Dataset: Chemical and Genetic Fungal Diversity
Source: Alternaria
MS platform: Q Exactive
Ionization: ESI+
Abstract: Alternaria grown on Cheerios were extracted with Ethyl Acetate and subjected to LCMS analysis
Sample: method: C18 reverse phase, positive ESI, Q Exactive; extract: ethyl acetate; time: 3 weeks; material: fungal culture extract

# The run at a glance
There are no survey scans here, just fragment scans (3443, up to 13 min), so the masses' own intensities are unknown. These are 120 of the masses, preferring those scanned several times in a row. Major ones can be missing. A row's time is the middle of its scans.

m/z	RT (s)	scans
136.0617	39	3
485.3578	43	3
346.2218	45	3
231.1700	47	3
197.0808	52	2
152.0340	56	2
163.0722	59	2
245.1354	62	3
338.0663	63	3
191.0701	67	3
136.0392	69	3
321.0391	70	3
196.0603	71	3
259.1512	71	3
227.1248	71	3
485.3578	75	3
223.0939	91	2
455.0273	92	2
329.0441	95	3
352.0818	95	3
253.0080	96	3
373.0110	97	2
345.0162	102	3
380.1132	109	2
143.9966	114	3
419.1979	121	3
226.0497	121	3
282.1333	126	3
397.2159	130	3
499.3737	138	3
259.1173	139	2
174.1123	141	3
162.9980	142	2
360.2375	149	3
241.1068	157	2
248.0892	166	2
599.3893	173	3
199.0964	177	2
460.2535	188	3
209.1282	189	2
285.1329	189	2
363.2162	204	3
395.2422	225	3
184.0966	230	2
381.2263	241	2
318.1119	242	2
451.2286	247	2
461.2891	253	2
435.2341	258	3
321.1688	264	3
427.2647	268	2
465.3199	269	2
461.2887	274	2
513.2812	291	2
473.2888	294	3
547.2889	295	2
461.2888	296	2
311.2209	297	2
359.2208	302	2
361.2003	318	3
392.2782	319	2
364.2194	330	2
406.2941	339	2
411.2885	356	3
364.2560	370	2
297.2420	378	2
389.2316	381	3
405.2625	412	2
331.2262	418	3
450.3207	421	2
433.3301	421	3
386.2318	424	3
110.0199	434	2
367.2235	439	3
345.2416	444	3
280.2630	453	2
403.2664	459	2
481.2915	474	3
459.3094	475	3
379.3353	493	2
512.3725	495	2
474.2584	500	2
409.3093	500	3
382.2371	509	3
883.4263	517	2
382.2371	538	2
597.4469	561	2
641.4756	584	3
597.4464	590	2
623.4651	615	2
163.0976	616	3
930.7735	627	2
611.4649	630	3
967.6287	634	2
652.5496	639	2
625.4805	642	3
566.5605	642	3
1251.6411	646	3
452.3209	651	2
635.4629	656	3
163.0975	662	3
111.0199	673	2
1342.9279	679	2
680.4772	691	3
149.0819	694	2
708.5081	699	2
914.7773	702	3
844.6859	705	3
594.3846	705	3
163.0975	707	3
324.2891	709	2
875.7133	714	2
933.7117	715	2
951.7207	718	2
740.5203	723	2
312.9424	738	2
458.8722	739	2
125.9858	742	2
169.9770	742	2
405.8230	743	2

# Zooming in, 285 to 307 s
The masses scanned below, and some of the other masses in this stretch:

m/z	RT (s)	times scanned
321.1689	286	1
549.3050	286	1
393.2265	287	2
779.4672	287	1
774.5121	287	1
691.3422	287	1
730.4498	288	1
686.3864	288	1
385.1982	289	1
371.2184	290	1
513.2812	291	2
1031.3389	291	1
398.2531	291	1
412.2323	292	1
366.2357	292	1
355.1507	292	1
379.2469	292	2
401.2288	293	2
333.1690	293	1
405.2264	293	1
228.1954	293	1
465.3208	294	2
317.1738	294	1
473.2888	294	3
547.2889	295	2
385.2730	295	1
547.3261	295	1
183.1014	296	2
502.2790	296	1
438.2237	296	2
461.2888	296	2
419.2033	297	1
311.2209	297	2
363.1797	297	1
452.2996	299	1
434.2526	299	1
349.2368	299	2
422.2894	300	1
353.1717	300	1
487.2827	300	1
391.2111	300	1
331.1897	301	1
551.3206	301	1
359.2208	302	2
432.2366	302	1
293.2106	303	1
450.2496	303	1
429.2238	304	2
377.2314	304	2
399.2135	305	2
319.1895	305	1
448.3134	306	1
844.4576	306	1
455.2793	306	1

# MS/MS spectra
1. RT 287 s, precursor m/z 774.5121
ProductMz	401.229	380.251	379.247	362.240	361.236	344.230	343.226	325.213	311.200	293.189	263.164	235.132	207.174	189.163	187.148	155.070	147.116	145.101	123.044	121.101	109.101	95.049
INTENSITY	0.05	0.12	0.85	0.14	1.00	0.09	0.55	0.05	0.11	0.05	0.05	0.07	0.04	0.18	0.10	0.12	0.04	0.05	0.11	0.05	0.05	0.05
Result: Fragments with one fitting formula: 155.070 C8H11O3+, 123.044 C7H7O2+, 109.101 C8H13+, 95.049 C6H7O+. Formula: undetermined. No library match.

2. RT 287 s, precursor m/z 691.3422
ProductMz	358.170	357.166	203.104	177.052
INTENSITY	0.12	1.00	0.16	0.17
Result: Likely formula C19H26O5 ([2M+Na]+, ion C38H52NaO10+). Another ion of the same compound would help confirm this.
Fragment ions: 357.166 C19H26NaO5+; 203.104 C11H16NaO2+; 177.052 C8H10NaO3+

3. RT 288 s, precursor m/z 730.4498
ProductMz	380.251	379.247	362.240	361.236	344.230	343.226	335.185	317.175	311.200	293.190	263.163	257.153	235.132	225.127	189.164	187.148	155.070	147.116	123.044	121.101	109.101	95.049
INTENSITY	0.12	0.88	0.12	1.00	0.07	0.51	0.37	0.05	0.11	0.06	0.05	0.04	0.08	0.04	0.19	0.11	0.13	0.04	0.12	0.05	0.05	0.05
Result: Likely formula C41H60O10 ([M+NH4]+, ion C41H64NO10+).
Fragment ions: 379.247 C22H35O5+; 361.236 C22H33O4+; 343.226 C22H31O3+; 335.185 C19H27O5+; 311.200 C21H27O2+; 293.190 C21H25O+; 263.163 C16H23O3+; 257.153 C17H21O2+; 235.132 C14H19O3+; 225.127 C16H17O+; 189.164 C14H21+; 187.148 C14H19+; 155.070 C8H11O3+; 147.116 C11H15+; 123.044 C7H7O2+; 109.101 C8H13+; 95.049 C6H7O+

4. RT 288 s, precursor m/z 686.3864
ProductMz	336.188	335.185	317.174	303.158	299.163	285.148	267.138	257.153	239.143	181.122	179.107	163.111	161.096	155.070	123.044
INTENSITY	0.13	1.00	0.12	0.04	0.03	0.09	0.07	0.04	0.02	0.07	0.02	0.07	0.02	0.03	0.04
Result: Comes out with scan 2, and the two masses fit one molecule, C19H26O5, as [2M+Na]+ there and [2M+NH4]+ here. The ion is then C38H56NO10+.
Fragment ions: 335.185 C19H27O5+; 317.174 C19H25O4+; 303.158 C18H23O4+; 285.148 C18H21O3+; 267.138 C18H19O2+; 257.153 C17H21O2+; 181.122 C11H17O2+; 163.111 C11H15O+; 123.044 C7H7O2+

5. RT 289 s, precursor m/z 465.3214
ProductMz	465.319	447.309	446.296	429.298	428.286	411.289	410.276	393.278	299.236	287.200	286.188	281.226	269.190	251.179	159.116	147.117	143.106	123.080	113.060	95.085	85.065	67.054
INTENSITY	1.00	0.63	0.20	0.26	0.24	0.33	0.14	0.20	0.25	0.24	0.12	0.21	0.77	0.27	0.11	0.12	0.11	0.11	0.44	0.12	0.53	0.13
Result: Likely formula C27H44O6 ([M+H]+, ion C27H45O6+).
Fragment ions: 465.319 C27H45O6+ (precursor); 447.309 C27H43O5+ (H2O lost); 429.298 C27H41O4+ (2 H2O lost); 411.289 C27H39O3+ (3 H2O lost); 393.278 C27H37O2+; 299.236 C21H31O+; 287.200 C19H27O2+; 251.179 C19H23+; 159.116 C12H15+; 147.117 C11H15+; 143.106 C8H15O2+; 123.080 C8H11O+; 113.060 C6H9O2+; 95.085 C7H11+; 85.065 C5H9O+; 67.054 C5H7+

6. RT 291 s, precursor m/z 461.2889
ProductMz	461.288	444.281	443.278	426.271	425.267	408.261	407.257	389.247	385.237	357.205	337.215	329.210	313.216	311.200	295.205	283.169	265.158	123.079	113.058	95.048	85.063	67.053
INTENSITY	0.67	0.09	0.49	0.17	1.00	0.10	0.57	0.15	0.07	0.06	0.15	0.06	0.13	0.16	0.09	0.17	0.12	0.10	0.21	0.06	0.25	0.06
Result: Likely formula C27H40O6 ([M+H]+, ion C27H41O6+). Class: Steroids and steroid derivatives.
Fragment ions: 461.288 C27H41O6+ (precursor); 443.278 C27H39O5+ (H2O lost); 425.267 C27H37O4+ (2 H2O lost); 407.257 C27H35O3+ (3 H2O lost); 389.247 C27H33O2+; 385.237 C24H33O4+ (C3H8O2 lost); 357.205 C22H29O4+; 329.210 C21H29O3+; 313.216 C21H29O2+; 311.200 C21H27O2+; 295.205 C21H27O+; 283.169 C19H23O2+; 67.053 C5H7+

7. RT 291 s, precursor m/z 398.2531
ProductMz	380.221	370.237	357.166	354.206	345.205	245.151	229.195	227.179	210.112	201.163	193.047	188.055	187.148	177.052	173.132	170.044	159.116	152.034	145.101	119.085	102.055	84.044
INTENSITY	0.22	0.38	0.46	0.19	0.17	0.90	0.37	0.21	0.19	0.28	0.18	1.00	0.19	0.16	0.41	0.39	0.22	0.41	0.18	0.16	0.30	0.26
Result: Ion formula probably C21H36NO6+. This scan alone may not settle the call.
Fragment ions: 345.205 C21H29O4+ (2 H2O + NH3 lost); 229.195 C17H25+; 210.112 C11H16NO3+; 201.163 C15H21+; 188.055 C7H10NO5+; 187.148 C14H19+; 173.132 C13H17+; 170.044 C7H8NO4+; 159.116 C12H15+; 152.034 C7H6NO3+; 145.101 C11H13+; 119.085 C9H11+

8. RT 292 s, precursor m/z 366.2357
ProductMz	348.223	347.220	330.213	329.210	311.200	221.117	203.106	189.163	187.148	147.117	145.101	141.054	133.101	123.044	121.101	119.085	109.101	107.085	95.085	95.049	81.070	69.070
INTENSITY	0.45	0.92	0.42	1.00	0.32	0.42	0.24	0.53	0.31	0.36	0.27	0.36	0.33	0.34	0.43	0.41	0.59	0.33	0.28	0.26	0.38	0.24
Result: Likely formula C21H32O5 ([M+H]+, ion C21H33O5+). What was isolated is the M+1 isotope of that ion.

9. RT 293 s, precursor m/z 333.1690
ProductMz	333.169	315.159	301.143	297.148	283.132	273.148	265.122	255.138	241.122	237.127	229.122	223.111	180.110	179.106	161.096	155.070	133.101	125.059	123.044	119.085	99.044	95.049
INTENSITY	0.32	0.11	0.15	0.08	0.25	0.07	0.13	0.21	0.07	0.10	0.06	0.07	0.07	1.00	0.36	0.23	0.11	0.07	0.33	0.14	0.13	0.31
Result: Ion formula C19H25O5+; adduct and structure open.
Fragment ions: 333.169 C19H25O5+ (precursor); 315.159 C19H23O4+ (H2O lost); 301.143 C18H21O4+ (CH4O lost); 297.148 C19H21O3+ (2 H2O lost); 283.132 C18H19O3+; 273.148 C17H21O3+ (C2H4O2 lost); 265.122 C18H17O2+; 255.138 C17H19O2+ (C2H6O3 lost); 241.122 C16H17O2+ (C3H8O3 lost); 237.127 C17H17O+; 229.122 C15H17O2+; 223.111 C16H15O+; 179.106 C11H15O2+; 161.096 C11H13O+; 155.070 C8H11O3+; 133.101 C10H13+; 125.059 C7H9O2+; 123.044 C7H7O2+; 119.085 C9H11+; 99.044 C5H7O2+; 95.049 C6H7O+

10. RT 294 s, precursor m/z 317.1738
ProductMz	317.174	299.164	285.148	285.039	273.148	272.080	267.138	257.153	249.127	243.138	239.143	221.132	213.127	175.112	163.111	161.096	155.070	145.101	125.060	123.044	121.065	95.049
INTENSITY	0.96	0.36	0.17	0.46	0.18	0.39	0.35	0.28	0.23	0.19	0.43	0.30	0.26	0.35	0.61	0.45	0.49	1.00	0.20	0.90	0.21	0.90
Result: Ion formula C19H25O4+; adduct and structure open.
Fragment ions: 317.174 C19H25O4+ (precursor); 299.164 C19H23O3+ (H2O lost); 285.148 C18H21O3+ (CH4O lost); 273.148 C17H21O3+ (C2H4O lost); 267.138 C18H19O2+; 257.153 C17H21O2+ (C2H4O2 lost); 249.127 C18H17O+; 243.138 C16H19O2+ (C3H6O2 lost); 239.143 C17H19O+ (C2H6O3 lost); 221.132 C17H17+; 213.127 C15H17O+; 175.112 C12H15O+; 163.111 C11H15O+; 161.096 C11H13O+; 155.070 C8H11O3+; 145.101 C11H13+; 125.060 C7H9O2+; 123.044 C7H7O2+; 121.065 C8H9O+; 95.049 C6H7O+

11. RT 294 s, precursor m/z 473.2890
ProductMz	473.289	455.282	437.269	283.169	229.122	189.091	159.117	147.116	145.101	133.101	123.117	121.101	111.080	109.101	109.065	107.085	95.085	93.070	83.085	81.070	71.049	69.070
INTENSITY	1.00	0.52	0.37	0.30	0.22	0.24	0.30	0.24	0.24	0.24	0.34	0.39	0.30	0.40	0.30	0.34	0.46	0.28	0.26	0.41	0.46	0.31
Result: Ion formula probably C28H41O6+.
Fragment ions: 473.289 C28H41O6+ (precursor); 437.269 C28H37O4+ (2 H2O lost); 283.169 C19H23O2+; 229.122 C15H17O2+; 189.091 C12H13O2+; 159.117 C12H15+; 147.116 C11H15+; 145.101 C11H13+; 133.101 C10H13+; 123.117 C9H15+; 111.080 C7H11O+; 109.101 C8H13+; 109.065 C7H9O+; 107.085 C8H11+; 95.085 C7H11+; 93.070 C7H9+; 83.085 C6H11+; 81.070 C6H9+; 71.049 C4H7O+; 69.070 C5H9+

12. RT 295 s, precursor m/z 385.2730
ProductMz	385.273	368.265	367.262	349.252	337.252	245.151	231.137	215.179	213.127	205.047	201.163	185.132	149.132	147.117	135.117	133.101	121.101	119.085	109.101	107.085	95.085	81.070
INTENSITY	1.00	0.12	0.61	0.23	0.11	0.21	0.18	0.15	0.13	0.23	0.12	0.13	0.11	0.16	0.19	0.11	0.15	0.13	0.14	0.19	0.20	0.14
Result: Tentatively terpestacin, CC1=CCC2(C)C(=O)C(O)=C(C(C)CO)C2CC=C(C)C(O)CCC(C)=CCC1 (C25H38O4, [M+H-H2O]+).
Structure candidates, most likely first: terpestacin, CC1=CCC2(C)C(=O)C(O)=C(C(C)CO)C2CC=C(C)C(O)CCC(C)=CCC1 as [M+H-H2O]+, p=58%; C=C(C)C1CCC2(C)CCC3(C)CC4C(C(=O)C(O)C4C)C(C=O)=CCC3C12 as [M+H]+, p=3%; other, p=39%
Fragment ions: 385.273 C25H37O3+ (precursor); 367.262 C25H35O2+ (H2O lost); 349.252 C25H33O+ (2 H2O lost); 337.252 C24H33O+ (CH4O2 lost); 231.137 C15H19O2+; 215.179 C16H23+; 213.127 C15H17O+; 201.163 C15H21+; 185.132 C14H17+; 149.132 C11H17+; 147.117 C11H15+; 135.117 C10H15+; 133.101 C10H13+; 119.085 C9H11+; 109.101 C8H13+; 107.085 C8H11+; 95.085 C7H11+; 81.070 C6H9+

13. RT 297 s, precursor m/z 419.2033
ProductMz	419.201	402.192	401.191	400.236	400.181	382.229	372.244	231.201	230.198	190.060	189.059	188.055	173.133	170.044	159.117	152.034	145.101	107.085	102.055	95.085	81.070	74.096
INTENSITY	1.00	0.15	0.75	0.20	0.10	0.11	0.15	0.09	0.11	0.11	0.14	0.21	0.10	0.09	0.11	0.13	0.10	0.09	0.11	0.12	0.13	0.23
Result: Likely formula C21H32O7 ([M+Na]+, ion C21H32NaO7+).

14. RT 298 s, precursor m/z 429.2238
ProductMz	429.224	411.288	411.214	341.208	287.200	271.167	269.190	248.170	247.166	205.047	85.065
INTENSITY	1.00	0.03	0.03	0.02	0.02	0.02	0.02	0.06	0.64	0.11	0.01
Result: Likely formula C23H34O6 ([M+Na]+, ion C23H34NaO6+).
Fragment ions: 429.224 C23H34NaO6+ (precursor); 411.214 C23H32NaO5+ (H2O lost); 247.166 C14H24NaO2+; 205.047 C9H10NaO4+

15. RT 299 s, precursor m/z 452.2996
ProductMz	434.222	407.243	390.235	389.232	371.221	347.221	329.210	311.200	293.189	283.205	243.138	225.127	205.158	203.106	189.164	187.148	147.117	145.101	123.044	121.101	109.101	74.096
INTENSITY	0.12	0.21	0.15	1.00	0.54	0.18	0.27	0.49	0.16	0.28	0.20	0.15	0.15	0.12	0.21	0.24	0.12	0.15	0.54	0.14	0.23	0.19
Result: Likely formula C25H38O6 ([M+NH4]+, ion C25H42NO6+). Class: Prenol lipids.
Fragment ions: 407.243 C23H35O6+ (C2H7N lost); 389.232 C23H33O5+; 371.221 C23H31O4+; 347.221 C21H31O4+; 243.138 C16H19O2+; 225.127 C16H17O+; 205.158 C14H21O+; 203.106 C13H15O2+; 189.164 C14H21+; 187.148 C14H19+; 147.117 C11H15+; 145.101 C11H13+; 123.044 C7H7O2+; 109.101 C8H13+

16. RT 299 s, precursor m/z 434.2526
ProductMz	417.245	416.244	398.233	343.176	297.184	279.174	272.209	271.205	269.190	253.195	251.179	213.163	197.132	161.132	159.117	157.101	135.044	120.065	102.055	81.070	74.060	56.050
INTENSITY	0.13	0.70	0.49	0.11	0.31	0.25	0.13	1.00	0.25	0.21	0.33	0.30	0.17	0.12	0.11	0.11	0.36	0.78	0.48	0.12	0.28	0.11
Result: Likely formula C24H35NO6 ([M+H]+, ion C24H36NO6+).
Fragment ions: 416.244 C24H34NO5+ (H2O lost); 398.233 C24H32NO4+ (2 H2O lost); 297.184 C20H25O2+; 271.205 C19H27O+; 269.190 C19H25O+; 253.195 C19H25+; 251.179 C19H23+; 213.163 C16H21+; 197.132 C15H17+; 161.132 C12H17+; 159.117 C12H15+; 157.101 C12H13+; 135.044 C8H7O2+; 120.065 C4H10NO3+; 102.055 C4H8NO2+; 81.070 C6H9+; 74.060 C3H8NO+; 56.050 C3H6N+

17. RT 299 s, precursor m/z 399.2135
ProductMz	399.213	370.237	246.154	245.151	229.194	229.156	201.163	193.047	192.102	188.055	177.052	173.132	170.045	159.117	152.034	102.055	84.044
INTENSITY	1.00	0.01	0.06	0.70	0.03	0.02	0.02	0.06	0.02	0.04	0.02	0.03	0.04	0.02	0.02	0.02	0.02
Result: Likely formula C22H32O5 ([M+Na]+, ion C22H32NaO5+).
Fragment ions: 399.213 C22H32NaO5+ (precursor); 245.151 C14H22NaO2+; 229.194 C17H25+; 193.047 C8H10NaO4+; 173.132 C13H17+

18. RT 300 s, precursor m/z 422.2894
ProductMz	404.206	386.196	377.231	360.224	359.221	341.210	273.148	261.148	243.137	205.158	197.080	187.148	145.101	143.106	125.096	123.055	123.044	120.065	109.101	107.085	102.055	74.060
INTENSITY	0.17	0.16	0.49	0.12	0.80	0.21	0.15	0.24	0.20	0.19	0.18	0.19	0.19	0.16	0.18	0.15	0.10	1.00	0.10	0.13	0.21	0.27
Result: Ion formula C24H40NO5+; adduct and structure open.
Fragment ions: 377.231 C22H33O5+ (C2H7N lost); 359.221 C22H31O4+; 341.210 C22H29O3+; 261.148 C16H21O3+; 205.158 C14H21O+; 197.080 C10H13O4+; 187.148 C14H19+; 145.101 C11H13+; 143.106 C8H15O2+; 125.096 C8H13O+; 123.044 C7H7O2+; 109.101 C8H13+; 107.085 C8H11+

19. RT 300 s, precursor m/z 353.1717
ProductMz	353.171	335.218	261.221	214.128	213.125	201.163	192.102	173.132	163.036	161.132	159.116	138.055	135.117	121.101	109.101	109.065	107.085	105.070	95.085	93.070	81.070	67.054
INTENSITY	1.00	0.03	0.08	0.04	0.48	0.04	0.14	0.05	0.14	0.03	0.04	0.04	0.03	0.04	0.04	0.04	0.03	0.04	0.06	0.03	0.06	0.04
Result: Likely formula C20H26O4 ([M+Na]+, ion C20H26NaO4+).
Fragment ions: 353.171 C20H26NaO4+ (precursor); 213.125 C13H18NaO+; 201.163 C15H21+; 173.132 C13H17+; 163.036 C7H8NaO3+; 161.132 C12H17+; 159.116 C12H15+; 135.117 C10H15+; 109.101 C8H13+; 109.065 C7H9O+; 107.085 C8H11+; 105.070 C8H9+; 95.085 C7H11+; 93.070 C7H9+; 81.070 C6H9+; 67.054 C5H7+

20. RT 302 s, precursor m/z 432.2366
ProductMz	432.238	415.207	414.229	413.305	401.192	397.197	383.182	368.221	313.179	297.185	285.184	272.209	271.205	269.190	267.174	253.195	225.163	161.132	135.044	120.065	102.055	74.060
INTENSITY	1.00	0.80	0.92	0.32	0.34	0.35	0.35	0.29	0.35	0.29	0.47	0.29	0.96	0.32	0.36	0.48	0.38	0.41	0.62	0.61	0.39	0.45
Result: Likely formula C24H33NO6 ([M+H]+, ion C24H34NO6+). This scan alone may not settle the call.
Fragment ions: 432.238 C24H34NO6+ (precursor); 368.221 C23H30NO3+ (CH2O2 + H2O lost); 313.179 C20H25O3+; 297.185 C20H25O2+; 285.184 C19H25O2+; 271.205 C19H27O+; 269.190 C19H25O+; 267.174 C19H23O+; 253.195 C19H25+; 225.163 C17H21+; 161.132 C12H17+; 135.044 C8H7O2+; 120.065 C4H10NO3+; 102.055 C4H8NO2+; 74.060 C3H8NO+

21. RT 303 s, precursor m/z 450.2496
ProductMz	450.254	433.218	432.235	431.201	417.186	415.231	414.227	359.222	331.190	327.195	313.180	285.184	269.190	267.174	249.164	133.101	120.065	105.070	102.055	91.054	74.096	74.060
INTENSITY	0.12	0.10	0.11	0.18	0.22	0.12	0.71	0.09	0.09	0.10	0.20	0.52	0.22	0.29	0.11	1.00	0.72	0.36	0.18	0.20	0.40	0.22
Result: Likely formula C24H35NO7 ([M+H]+, ion C24H36NO7+).
Fragment ions: 414.227 C24H32NO5+ (2 H2O lost); 359.222 C22H31O4+ (C2H5NO3 lost); 331.190 C20H27O4+; 327.195 C21H27O3+; 313.180 C20H25O3+; 285.184 C19H25O2+; 269.190 C19H25O+; 267.174 C19H23O+; 133.101 C10H13+; 120.065 C4H10NO3+; 105.070 C8H9+; 102.055 C4H8NO2+; 91.054 C7H7+; 74.096 C4H12N+; 74.060 C3H8NO+

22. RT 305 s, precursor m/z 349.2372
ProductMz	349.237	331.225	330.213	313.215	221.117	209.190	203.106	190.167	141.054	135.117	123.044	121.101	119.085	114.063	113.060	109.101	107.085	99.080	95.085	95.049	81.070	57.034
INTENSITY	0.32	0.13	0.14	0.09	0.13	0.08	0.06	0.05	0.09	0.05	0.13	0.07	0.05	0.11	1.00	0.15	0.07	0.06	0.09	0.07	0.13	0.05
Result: Likely formula C21H32O4 ([M+H]+, ion C21H33O4+).
Fragment ions: 349.237 C21H33O4+ (precursor); 313.215 C21H29O2+ (2 H2O lost); 221.117 C13H17O3+; 209.190 C14H25O+; 203.106 C13H15O2+; 141.054 C7H9O3+; 135.117 C10H15+; 123.044 C7H7O2+; 119.085 C9H11+; 113.060 C6H9O2+; 109.101 C8H13+; 107.085 C8H11+; 99.080 C6H11O+; 95.085 C7H11+; 95.049 C6H7O+; 81.070 C6H9+; 57.034 C3H5O+

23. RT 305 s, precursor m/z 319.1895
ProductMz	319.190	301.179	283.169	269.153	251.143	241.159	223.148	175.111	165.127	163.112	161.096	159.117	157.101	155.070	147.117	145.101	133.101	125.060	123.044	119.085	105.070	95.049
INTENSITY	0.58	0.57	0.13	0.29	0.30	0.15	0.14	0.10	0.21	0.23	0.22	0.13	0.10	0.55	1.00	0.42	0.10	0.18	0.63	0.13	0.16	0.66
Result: Ion formula C19H27O4+; adduct and structure open.
Fragment ions: 319.190 C19H27O4+ (precursor); 301.179 C19H25O3+ (H2O lost); 283.169 C19H23O2+ (2 H2O lost); 269.153 C18H21O2+; 251.143 C18H19O+; 241.159 C17H21O+ (C2H6O3 lost); 223.148 C17H19+; 175.111 C12H15O+; 165.127 C11H17O+; 163.112 C11H15O+; 161.096 C11H13O+; 159.117 C12H15+; 157.101 C12H13+; 155.070 C8H11O3+; 147.117 C11H15+; 145.101 C11H13+; 133.101 C10H13+; 125.060 C7H9O2+; 123.044 C7H7O2+; 119.085 C9H11+; 105.070 C8H9+; 95.049 C6H7O+

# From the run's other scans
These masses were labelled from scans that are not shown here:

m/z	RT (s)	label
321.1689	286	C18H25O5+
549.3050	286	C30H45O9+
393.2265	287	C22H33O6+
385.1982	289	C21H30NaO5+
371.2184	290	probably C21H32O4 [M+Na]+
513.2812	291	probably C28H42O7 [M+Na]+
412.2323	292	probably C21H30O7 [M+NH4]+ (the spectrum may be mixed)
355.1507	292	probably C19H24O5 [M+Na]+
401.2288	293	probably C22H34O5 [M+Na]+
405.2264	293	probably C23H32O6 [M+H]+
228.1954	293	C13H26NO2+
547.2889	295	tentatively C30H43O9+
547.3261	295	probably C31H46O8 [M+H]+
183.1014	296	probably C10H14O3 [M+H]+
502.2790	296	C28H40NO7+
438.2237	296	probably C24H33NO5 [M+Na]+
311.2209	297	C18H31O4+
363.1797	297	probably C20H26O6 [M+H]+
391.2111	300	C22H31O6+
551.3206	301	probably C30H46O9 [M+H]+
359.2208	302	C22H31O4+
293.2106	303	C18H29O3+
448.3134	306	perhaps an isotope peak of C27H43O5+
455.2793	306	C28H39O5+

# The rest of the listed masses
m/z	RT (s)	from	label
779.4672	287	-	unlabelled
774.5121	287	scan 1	unlabelled
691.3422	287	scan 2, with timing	probably [2M+Na]+ of the molecule that gives 686.3864 (C19H26O5)
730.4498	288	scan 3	probably C41H60O10 [M+NH4]+
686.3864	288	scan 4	probably C19H26O5 [2M+NH4]+
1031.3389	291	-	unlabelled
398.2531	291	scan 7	tentatively C21H36NO6+
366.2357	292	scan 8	perhaps an isotope peak of C21H33O5+
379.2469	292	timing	probably [M+H]+ of the molecule that gives 401.2288 (C22H34O5)
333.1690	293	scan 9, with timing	probably [M+H]+ of the molecule that gives 355.1507 (C19H24O5)
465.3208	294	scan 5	probably C27H44O6 [M+H]+
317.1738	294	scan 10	C19H25O4+
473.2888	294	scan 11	tentatively C28H41O6+
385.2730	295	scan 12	tentatively terpestacin, C25H38O4 [M+H-H2O]+
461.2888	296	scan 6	probably C27H40O6 [M+H]+
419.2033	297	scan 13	probably C21H32O7 [M+Na]+
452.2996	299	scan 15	probably C25H38O6 [M+NH4]+
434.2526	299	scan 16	probably C24H35NO6 [M+H]+
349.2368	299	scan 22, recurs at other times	probably C21H32O4 [M+H]+ (perhaps background, or a peak's tail)
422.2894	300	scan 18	C24H40NO5+
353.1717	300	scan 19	probably C20H26O4 [M+Na]+
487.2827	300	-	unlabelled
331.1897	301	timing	probably [M+H]+ of the molecule that gives 353.1717 (C20H26O4)
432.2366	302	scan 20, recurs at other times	probably C24H33NO6 [M+H]+ (perhaps background, or a peak's tail)
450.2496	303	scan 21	probably C24H35NO7 [M+H]+
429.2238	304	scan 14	probably C23H34O6 [M+Na]+
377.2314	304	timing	probably [M+H]+ of the molecule that gives 399.2135 (C22H32O5)
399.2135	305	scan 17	probably C22H32O5 [M+Na]+
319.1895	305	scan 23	C19H27O4+
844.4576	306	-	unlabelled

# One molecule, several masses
- At 288 s, 2 masses probably come from one molecule, C19H26O5: 686.3864 [2M+NH4]+ and 691.3422 [2M+Na]+.
- At 292 s, 2 masses probably come from one molecule, C19H24O5: 355.1507 [M+Na]+ and 333.1690 [M+H]+.
- At 293 s, 2 masses probably come from one molecule, C22H34O5: 401.2288 [M+Na]+ and 379.2469 [M+H]+.
- At 300 s, 2 masses probably come from one molecule, C20H26O4: 353.1717 [M+Na]+ and 331.1897 [M+H]+.
- At 305 s, 2 masses probably come from one molecule, C22H32O5: 399.2135 [M+Na]+ and 377.2314 [M+H]+.